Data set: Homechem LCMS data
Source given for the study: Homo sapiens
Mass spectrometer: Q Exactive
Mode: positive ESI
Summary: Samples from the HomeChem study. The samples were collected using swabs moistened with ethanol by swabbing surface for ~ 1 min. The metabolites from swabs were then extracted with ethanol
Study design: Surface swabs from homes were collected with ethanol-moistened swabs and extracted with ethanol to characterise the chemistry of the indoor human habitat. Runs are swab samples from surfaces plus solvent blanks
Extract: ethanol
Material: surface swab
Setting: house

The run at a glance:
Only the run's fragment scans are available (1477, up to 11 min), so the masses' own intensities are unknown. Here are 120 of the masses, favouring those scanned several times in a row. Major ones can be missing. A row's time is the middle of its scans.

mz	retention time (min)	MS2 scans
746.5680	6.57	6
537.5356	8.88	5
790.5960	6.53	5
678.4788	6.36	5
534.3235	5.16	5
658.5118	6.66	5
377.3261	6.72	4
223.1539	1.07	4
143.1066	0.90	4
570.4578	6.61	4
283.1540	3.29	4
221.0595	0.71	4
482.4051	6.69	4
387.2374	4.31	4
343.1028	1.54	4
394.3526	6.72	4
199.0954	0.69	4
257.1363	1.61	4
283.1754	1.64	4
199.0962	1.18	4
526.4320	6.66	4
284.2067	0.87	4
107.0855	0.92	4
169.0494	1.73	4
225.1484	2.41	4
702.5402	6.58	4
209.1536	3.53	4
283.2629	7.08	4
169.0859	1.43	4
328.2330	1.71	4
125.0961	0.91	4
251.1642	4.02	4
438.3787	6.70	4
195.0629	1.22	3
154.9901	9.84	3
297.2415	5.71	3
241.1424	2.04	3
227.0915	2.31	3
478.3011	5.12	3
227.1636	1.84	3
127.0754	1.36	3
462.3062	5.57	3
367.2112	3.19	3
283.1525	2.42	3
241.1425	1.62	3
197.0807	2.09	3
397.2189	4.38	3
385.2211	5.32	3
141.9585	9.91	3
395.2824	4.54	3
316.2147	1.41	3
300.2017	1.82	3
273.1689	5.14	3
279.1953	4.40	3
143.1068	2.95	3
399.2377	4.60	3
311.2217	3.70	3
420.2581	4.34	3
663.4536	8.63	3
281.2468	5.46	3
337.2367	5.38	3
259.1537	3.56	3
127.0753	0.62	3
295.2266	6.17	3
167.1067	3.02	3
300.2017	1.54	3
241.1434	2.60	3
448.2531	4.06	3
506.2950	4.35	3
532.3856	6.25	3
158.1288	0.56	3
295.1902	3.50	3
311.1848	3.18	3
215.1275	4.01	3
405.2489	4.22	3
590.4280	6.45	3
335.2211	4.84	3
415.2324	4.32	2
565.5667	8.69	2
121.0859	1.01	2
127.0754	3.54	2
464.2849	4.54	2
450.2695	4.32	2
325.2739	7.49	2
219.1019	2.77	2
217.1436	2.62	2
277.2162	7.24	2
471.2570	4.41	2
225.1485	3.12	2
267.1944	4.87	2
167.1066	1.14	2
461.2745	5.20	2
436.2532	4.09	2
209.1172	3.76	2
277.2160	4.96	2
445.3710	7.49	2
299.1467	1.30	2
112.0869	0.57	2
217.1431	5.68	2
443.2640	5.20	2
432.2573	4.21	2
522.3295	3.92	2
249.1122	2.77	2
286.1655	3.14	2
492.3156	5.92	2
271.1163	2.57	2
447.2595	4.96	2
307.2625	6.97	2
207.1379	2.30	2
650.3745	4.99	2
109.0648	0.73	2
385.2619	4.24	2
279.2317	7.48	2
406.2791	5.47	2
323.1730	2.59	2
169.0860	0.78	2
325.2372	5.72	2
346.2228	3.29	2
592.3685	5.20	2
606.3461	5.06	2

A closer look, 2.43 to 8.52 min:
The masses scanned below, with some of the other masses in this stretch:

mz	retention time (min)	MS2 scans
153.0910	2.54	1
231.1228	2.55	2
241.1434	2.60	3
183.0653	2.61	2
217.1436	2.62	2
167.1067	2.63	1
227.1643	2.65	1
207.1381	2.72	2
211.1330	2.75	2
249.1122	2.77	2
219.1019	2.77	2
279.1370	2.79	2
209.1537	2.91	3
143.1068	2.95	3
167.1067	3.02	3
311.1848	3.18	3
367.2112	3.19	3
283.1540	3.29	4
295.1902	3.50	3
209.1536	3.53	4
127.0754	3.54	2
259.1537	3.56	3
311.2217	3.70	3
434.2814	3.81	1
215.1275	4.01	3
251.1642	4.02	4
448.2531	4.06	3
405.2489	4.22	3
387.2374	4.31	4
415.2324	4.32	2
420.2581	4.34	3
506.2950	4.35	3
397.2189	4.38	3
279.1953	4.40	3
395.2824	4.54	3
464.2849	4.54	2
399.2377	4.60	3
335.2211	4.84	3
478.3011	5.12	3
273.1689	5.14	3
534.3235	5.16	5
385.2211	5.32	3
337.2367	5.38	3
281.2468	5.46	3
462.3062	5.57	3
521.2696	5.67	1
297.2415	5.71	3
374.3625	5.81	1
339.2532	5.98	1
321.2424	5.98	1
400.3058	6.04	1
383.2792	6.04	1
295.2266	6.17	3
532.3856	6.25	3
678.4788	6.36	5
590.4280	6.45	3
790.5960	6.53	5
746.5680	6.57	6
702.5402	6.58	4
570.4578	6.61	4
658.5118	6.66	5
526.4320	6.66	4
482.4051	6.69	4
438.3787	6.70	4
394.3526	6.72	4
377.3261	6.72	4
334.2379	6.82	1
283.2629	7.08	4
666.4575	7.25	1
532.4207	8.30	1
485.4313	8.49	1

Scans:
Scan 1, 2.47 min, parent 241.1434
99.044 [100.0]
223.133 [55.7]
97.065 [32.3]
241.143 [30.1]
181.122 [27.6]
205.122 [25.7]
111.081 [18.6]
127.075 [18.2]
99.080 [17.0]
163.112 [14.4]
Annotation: Ion formula C13H21O4+; adduct and structure open. (p = 0.99).
Candidates for C13H20O4 [M+H]+, with the chance of each: tridecane-2,5,8,11-tetrone, CCC(=O)CCC(=O)CCC(=O)CCC(C)=O 0.10 | tridecane-2,5,8,12-tetrone, CC(=O)CCCC(=O)CCC(=O)CCC(C)=O 0.06 | tridecane-2,5,9,12-tetrone, CC(=O)CCC(=O)CCCC(=O)CCC(C)=O 0.06 | other 0.78

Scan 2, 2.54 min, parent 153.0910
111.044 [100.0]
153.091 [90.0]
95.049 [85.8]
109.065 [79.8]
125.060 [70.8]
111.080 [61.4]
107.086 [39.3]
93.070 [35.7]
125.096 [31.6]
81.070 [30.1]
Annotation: Fragment formulas: 111.044 C6H7O2+, 95.049 C6H7O+. Ion formula C9H13O2+; adduct and structure open. (p = 1.00)

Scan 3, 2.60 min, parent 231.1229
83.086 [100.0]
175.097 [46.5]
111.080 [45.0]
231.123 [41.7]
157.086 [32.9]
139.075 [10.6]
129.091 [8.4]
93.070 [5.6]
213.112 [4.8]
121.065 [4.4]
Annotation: Ion formula C11H19O5+; adduct and structure open. (p = 0.99).
Candidates for C11H18O5 [M+H]+, with the chance of each: 8-(oxiran-2-ylmethoxy)-8-oxooctanoic acid, O=C(O)CCCCCCC(=O)OCC1CO1 0.24 | O=C1CCCCCCC(=O)OC(CO)CO1 (in silico) 0.03 | other 0.73

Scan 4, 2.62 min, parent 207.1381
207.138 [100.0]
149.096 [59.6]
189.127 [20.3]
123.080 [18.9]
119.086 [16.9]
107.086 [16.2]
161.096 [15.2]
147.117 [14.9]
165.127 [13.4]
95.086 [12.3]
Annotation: Fragments: 189.127 C13H17O+, 149.096 C10H13O+, 119.086 C9H11+, 107.086 C8H11+. Ion formula C13H19O2+; adduct and structure open. (p = 1.00)

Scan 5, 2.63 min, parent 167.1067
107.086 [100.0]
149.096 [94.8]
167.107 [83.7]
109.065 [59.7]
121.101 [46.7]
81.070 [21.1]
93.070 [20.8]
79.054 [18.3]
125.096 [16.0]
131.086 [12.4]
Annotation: Ion formula C10H15O2+; adduct and structure open. (p = 1.00)

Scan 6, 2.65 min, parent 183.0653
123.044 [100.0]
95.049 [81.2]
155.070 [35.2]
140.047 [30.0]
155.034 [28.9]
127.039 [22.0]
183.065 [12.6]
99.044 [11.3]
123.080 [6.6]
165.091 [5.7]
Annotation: Likely formula C9H10O4 ([M+H]+, ion C9H11O4+). (p = 0.94).
Candidates for C9H10O4 [M+H]+, with the chance of each: Syringaldehyde, COc1cc(C=O)cc(OC)c1O 0.28 | 5-hydroxy-2,4-dimethoxybenzaldehyde, COc1cc(OC)c(C=O)cc1O 0.03 | 4-hydroxy-2,5-dimethoxybenzaldehyde, COc1cc(C=O)c(OC)cc1O 0.03 | other 0.66

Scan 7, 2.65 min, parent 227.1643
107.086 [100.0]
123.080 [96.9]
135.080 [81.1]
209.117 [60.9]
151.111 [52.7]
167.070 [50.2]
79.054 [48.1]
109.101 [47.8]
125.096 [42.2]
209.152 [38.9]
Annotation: Likely formula C13H22O3 ([M+H]+, ion C13H23O3+). (p = 0.97)

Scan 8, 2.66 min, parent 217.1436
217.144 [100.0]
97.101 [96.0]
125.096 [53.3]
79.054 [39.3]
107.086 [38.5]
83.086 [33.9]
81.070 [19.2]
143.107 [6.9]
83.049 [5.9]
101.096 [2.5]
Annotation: Ion formula C11H21O4+; adduct and structure open. (p = 1.00)

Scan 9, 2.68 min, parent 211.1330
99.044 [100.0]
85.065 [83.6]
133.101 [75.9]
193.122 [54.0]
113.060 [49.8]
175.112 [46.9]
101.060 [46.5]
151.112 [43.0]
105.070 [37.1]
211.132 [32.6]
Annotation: Assigned product ions: 133.101 C10H13+, 99.044 C5H7O2+, 85.065 C5H9O+. Ion formula C12H19O3+; adduct and structure open. (p = 1.00)

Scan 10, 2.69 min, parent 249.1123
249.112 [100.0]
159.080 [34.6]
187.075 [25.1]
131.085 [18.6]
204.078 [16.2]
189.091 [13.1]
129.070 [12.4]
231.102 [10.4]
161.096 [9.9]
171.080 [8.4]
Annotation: Ion formula C14H17O4+; adduct and structure open. (p = 1.00)

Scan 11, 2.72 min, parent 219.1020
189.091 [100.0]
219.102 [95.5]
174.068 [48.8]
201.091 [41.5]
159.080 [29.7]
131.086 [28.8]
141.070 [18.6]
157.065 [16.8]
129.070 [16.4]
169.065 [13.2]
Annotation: Ion formula C13H15O3+; adduct and structure open. (p = 1.00)

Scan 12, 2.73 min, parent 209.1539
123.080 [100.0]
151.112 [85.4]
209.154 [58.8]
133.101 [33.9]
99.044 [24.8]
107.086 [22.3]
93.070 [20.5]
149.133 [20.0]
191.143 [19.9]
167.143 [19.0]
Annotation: Ion formula C13H21O2+; adduct and structure open. (p = 1.00)

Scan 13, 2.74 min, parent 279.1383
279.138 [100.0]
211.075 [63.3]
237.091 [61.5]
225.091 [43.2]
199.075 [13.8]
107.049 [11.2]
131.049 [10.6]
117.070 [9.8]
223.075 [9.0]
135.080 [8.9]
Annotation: Ion formula C19H19O2+; adduct and structure open. (p = 0.99)

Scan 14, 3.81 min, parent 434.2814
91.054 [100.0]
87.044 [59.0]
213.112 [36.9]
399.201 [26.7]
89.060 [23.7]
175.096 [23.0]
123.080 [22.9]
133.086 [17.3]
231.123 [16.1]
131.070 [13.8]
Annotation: Fragments with one fitting formula: 133.086 C6H13O3+, 131.070 C6H11O3+, 91.054 C7H7+, 89.060 C4H9O2+, 87.044 C4H7O2+. Possible markers: 133.086 (polyethylene glycol unit), 91.054 (benzyl or tropylium), 89.060 (polyethylene glycol unit). No confident formula. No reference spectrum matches.

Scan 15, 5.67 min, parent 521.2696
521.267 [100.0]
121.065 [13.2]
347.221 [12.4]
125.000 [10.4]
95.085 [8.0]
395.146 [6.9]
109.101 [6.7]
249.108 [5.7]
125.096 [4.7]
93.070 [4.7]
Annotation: Fragments with one fitting formula: 121.065 C8H9O+, 109.101 C8H13+, 95.085 C7H11+, 93.070 C7H9+. No confident formula. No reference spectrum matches.

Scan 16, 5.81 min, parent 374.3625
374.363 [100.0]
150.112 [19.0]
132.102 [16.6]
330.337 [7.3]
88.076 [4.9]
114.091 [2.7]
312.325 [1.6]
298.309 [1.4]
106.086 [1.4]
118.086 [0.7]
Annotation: Assigned product ions: 150.112 C6H16NO3+, 132.102 C6H14NO2+. [M]+ of C22H48NO3; a weak lead is hexadecyl-tris(2-hydroxyethyl)azanium, CCCCCCCCCCCCCCCC[N+](CCO)(CCO)CCO or something close to it. (p = 0.58) Class: Organonitrogen compounds.

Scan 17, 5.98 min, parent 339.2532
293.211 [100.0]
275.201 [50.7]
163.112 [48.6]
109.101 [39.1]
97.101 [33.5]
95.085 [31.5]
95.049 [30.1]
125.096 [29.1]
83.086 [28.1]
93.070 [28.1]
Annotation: Precursor loses C2H6O to 293.211. Fragment formulas: 293.211 C18H29O3+, 275.201 C18H27O2+, 163.112 C11H15O+, 109.101 C8H13+, 97.101 C7H13+, 95.085 C7H11+. A weak lead: FA 18:3;O2 ethyl ester, C20H34O4, [M+H]+. (p = 0.51)

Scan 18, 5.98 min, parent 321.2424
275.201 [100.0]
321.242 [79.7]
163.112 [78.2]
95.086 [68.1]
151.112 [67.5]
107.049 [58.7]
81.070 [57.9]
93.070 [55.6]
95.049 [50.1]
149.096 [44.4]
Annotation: Comes out with scan 17, and the two masses fit one molecule, C20H34O4, as [M+H]+ there and [M+H-H2O]+ here. That would make the ion C20H33O3+.

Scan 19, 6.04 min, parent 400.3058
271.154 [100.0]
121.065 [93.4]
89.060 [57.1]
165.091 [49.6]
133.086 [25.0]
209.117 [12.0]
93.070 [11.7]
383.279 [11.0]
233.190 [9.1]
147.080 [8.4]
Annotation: Precursor loses NH3 to 383.279. Likely Triton X-45(n=4), CC(C)(C)CC(C)(C)c1ccc(OCCOCCOCCOCCO)cc1 (C22H38O5, [M+NH4]+). (p = 0.79). Class: Benzene and substituted derivatives.
Candidates for C22H38O5 [M+NH4]+, with the chance of each: Triton X-45(n=4), CC(C)(C)CC(C)(C)c1ccc(OCCOCCOCCOCCO)cc1 0.79 | other 0.21

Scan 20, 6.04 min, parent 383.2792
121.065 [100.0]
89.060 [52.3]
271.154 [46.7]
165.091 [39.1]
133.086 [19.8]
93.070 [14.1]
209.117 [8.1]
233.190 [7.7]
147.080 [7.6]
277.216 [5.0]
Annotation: Appears at about the same time as scan 19, and together they fit one molecule, C22H38O5, as [M+NH4]+ there and [M+H]+ here. The ion is then C22H39O5+.

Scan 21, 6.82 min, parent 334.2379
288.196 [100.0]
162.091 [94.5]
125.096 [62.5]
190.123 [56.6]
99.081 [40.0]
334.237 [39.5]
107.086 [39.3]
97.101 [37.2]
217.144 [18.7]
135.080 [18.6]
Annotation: Likely formula C20H31NO3 ([M+H]+, ion C20H32NO3+). (p = 0.96)

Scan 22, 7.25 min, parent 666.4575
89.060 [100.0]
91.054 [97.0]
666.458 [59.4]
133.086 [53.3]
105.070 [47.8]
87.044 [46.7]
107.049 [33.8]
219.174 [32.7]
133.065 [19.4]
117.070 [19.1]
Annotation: Best ion formula, uncertain: C37H64NO9+. (p = 0.54)

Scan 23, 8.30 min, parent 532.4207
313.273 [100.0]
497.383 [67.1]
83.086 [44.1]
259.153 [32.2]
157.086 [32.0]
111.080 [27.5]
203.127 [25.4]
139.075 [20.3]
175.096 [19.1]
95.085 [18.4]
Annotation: Peaks explained: 497.383 C29H53O6+, 313.273 C19H37O3+, 83.086 C6H11+. Ion formula C29H58NO7+; adduct and structure open. (p = 1.00) Class: Glycerolipids.

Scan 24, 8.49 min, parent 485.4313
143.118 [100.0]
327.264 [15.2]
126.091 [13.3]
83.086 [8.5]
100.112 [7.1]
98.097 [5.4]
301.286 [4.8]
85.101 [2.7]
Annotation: Ion formula C28H57N2O4+; adduct and structure open. (p = 1.00) Class: Carboxylic acids and derivatives.

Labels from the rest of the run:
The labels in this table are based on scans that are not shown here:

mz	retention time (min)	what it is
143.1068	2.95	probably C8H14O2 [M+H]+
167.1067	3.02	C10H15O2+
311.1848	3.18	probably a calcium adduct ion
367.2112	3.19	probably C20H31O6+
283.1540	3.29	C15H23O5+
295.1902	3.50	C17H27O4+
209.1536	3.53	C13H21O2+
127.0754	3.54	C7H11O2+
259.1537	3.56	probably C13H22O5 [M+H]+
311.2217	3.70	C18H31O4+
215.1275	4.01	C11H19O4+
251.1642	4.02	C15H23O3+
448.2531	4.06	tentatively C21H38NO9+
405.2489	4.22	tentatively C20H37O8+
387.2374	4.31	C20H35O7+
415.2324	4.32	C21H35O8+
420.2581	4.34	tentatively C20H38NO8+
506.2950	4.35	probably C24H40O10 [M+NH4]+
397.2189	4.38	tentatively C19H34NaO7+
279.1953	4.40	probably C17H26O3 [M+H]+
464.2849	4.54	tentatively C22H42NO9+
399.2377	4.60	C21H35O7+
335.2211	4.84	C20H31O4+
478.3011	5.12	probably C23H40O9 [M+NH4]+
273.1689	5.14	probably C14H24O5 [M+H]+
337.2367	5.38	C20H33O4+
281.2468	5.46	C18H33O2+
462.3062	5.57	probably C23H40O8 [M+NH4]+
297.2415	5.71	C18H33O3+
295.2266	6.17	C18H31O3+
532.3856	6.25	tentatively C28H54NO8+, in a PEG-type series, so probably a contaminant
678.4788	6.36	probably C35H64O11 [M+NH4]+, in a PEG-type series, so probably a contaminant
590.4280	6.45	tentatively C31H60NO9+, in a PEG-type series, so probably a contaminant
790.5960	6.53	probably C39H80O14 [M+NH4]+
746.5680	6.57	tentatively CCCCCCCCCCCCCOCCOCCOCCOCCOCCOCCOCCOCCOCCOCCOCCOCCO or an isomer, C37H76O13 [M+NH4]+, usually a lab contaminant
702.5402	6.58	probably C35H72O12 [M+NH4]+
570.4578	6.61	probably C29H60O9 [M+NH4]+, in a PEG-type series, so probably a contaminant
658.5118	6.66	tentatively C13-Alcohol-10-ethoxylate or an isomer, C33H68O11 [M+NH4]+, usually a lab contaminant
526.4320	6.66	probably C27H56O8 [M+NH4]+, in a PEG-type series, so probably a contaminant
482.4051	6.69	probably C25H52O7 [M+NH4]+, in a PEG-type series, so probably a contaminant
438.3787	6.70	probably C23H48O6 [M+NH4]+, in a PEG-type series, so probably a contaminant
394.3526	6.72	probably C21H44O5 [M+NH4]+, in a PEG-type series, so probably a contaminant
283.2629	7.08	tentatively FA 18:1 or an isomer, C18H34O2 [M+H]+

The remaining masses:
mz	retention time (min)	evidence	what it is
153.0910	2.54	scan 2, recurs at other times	C9H13O2+ (perhaps background, or a peak's tail)
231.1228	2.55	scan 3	C11H19O5+
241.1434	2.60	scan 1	C13H21O4+
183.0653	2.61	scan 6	probably C9H10O4 [M+H]+
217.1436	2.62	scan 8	C11H21O4+
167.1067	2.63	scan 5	C10H15O2+
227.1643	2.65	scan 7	probably C13H22O3 [M+H]+
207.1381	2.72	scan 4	C13H19O2+
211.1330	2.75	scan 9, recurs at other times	C12H19O3+ (perhaps background, or a peak's tail)
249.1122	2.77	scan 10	C14H17O4+
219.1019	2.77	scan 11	C13H15O3+
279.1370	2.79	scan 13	C19H19O2+
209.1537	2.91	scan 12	C13H21O2+
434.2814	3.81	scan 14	not assigned
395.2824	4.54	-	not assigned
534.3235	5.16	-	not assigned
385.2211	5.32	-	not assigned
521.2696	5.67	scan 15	not assigned
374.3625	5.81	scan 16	tentatively hexadecyl-tris(2-hydroxyethyl)azanium or an isomer, C22H48NO3 [M]+, usually a lab contaminant
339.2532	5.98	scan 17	tentatively FA 18:3;O2 ethyl ester, C20H34O4 [M+H]+
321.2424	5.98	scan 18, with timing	probably [M+H-H2O]+ of the molecule that gives 339.2532 (tentatively FA 18:3;O2 ethyl ester)
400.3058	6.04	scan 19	likely Triton X-45(n=4), C22H38O5 [M+NH4]+, usually a lab contaminant
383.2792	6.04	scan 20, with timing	probably [M+H]+ of the molecule that gives 400.3058 (likely Triton X-45(n=4)), usually a lab contaminant
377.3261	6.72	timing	probably [M+H]+ of the molecule that gives 394.3526 (C21H44O5), in a PEG-type series, so probably a contaminant
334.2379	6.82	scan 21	probably C20H31NO3 [M+H]+
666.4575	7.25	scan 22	tentatively C37H64NO9+, in a PEG-type series, so probably a contaminant
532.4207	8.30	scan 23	C29H58NO7+
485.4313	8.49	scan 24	C28H57N2O4+

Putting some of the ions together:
- At 5.98 min, 2 masses probably come from one molecule, tentatively FA 18:3;O2 ethyl ester (C20H34O4): 339.2532 [M+H]+ and 321.2424 [M+H-H2O]+.
- At 6.04 min, 2 masses probably come from one molecule, likely Triton X-45(n=4) (C22H38O5), usually a lab contaminant: 400.3058 [M+NH4]+ and 383.2792 [M+H]+.
- At 6.72 min, 2 masses probably come from one molecule, C21H44O5, in a PEG-type series, so probably a contaminant: 394.3526 [M+NH4]+ and 377.3261 [M+H]+.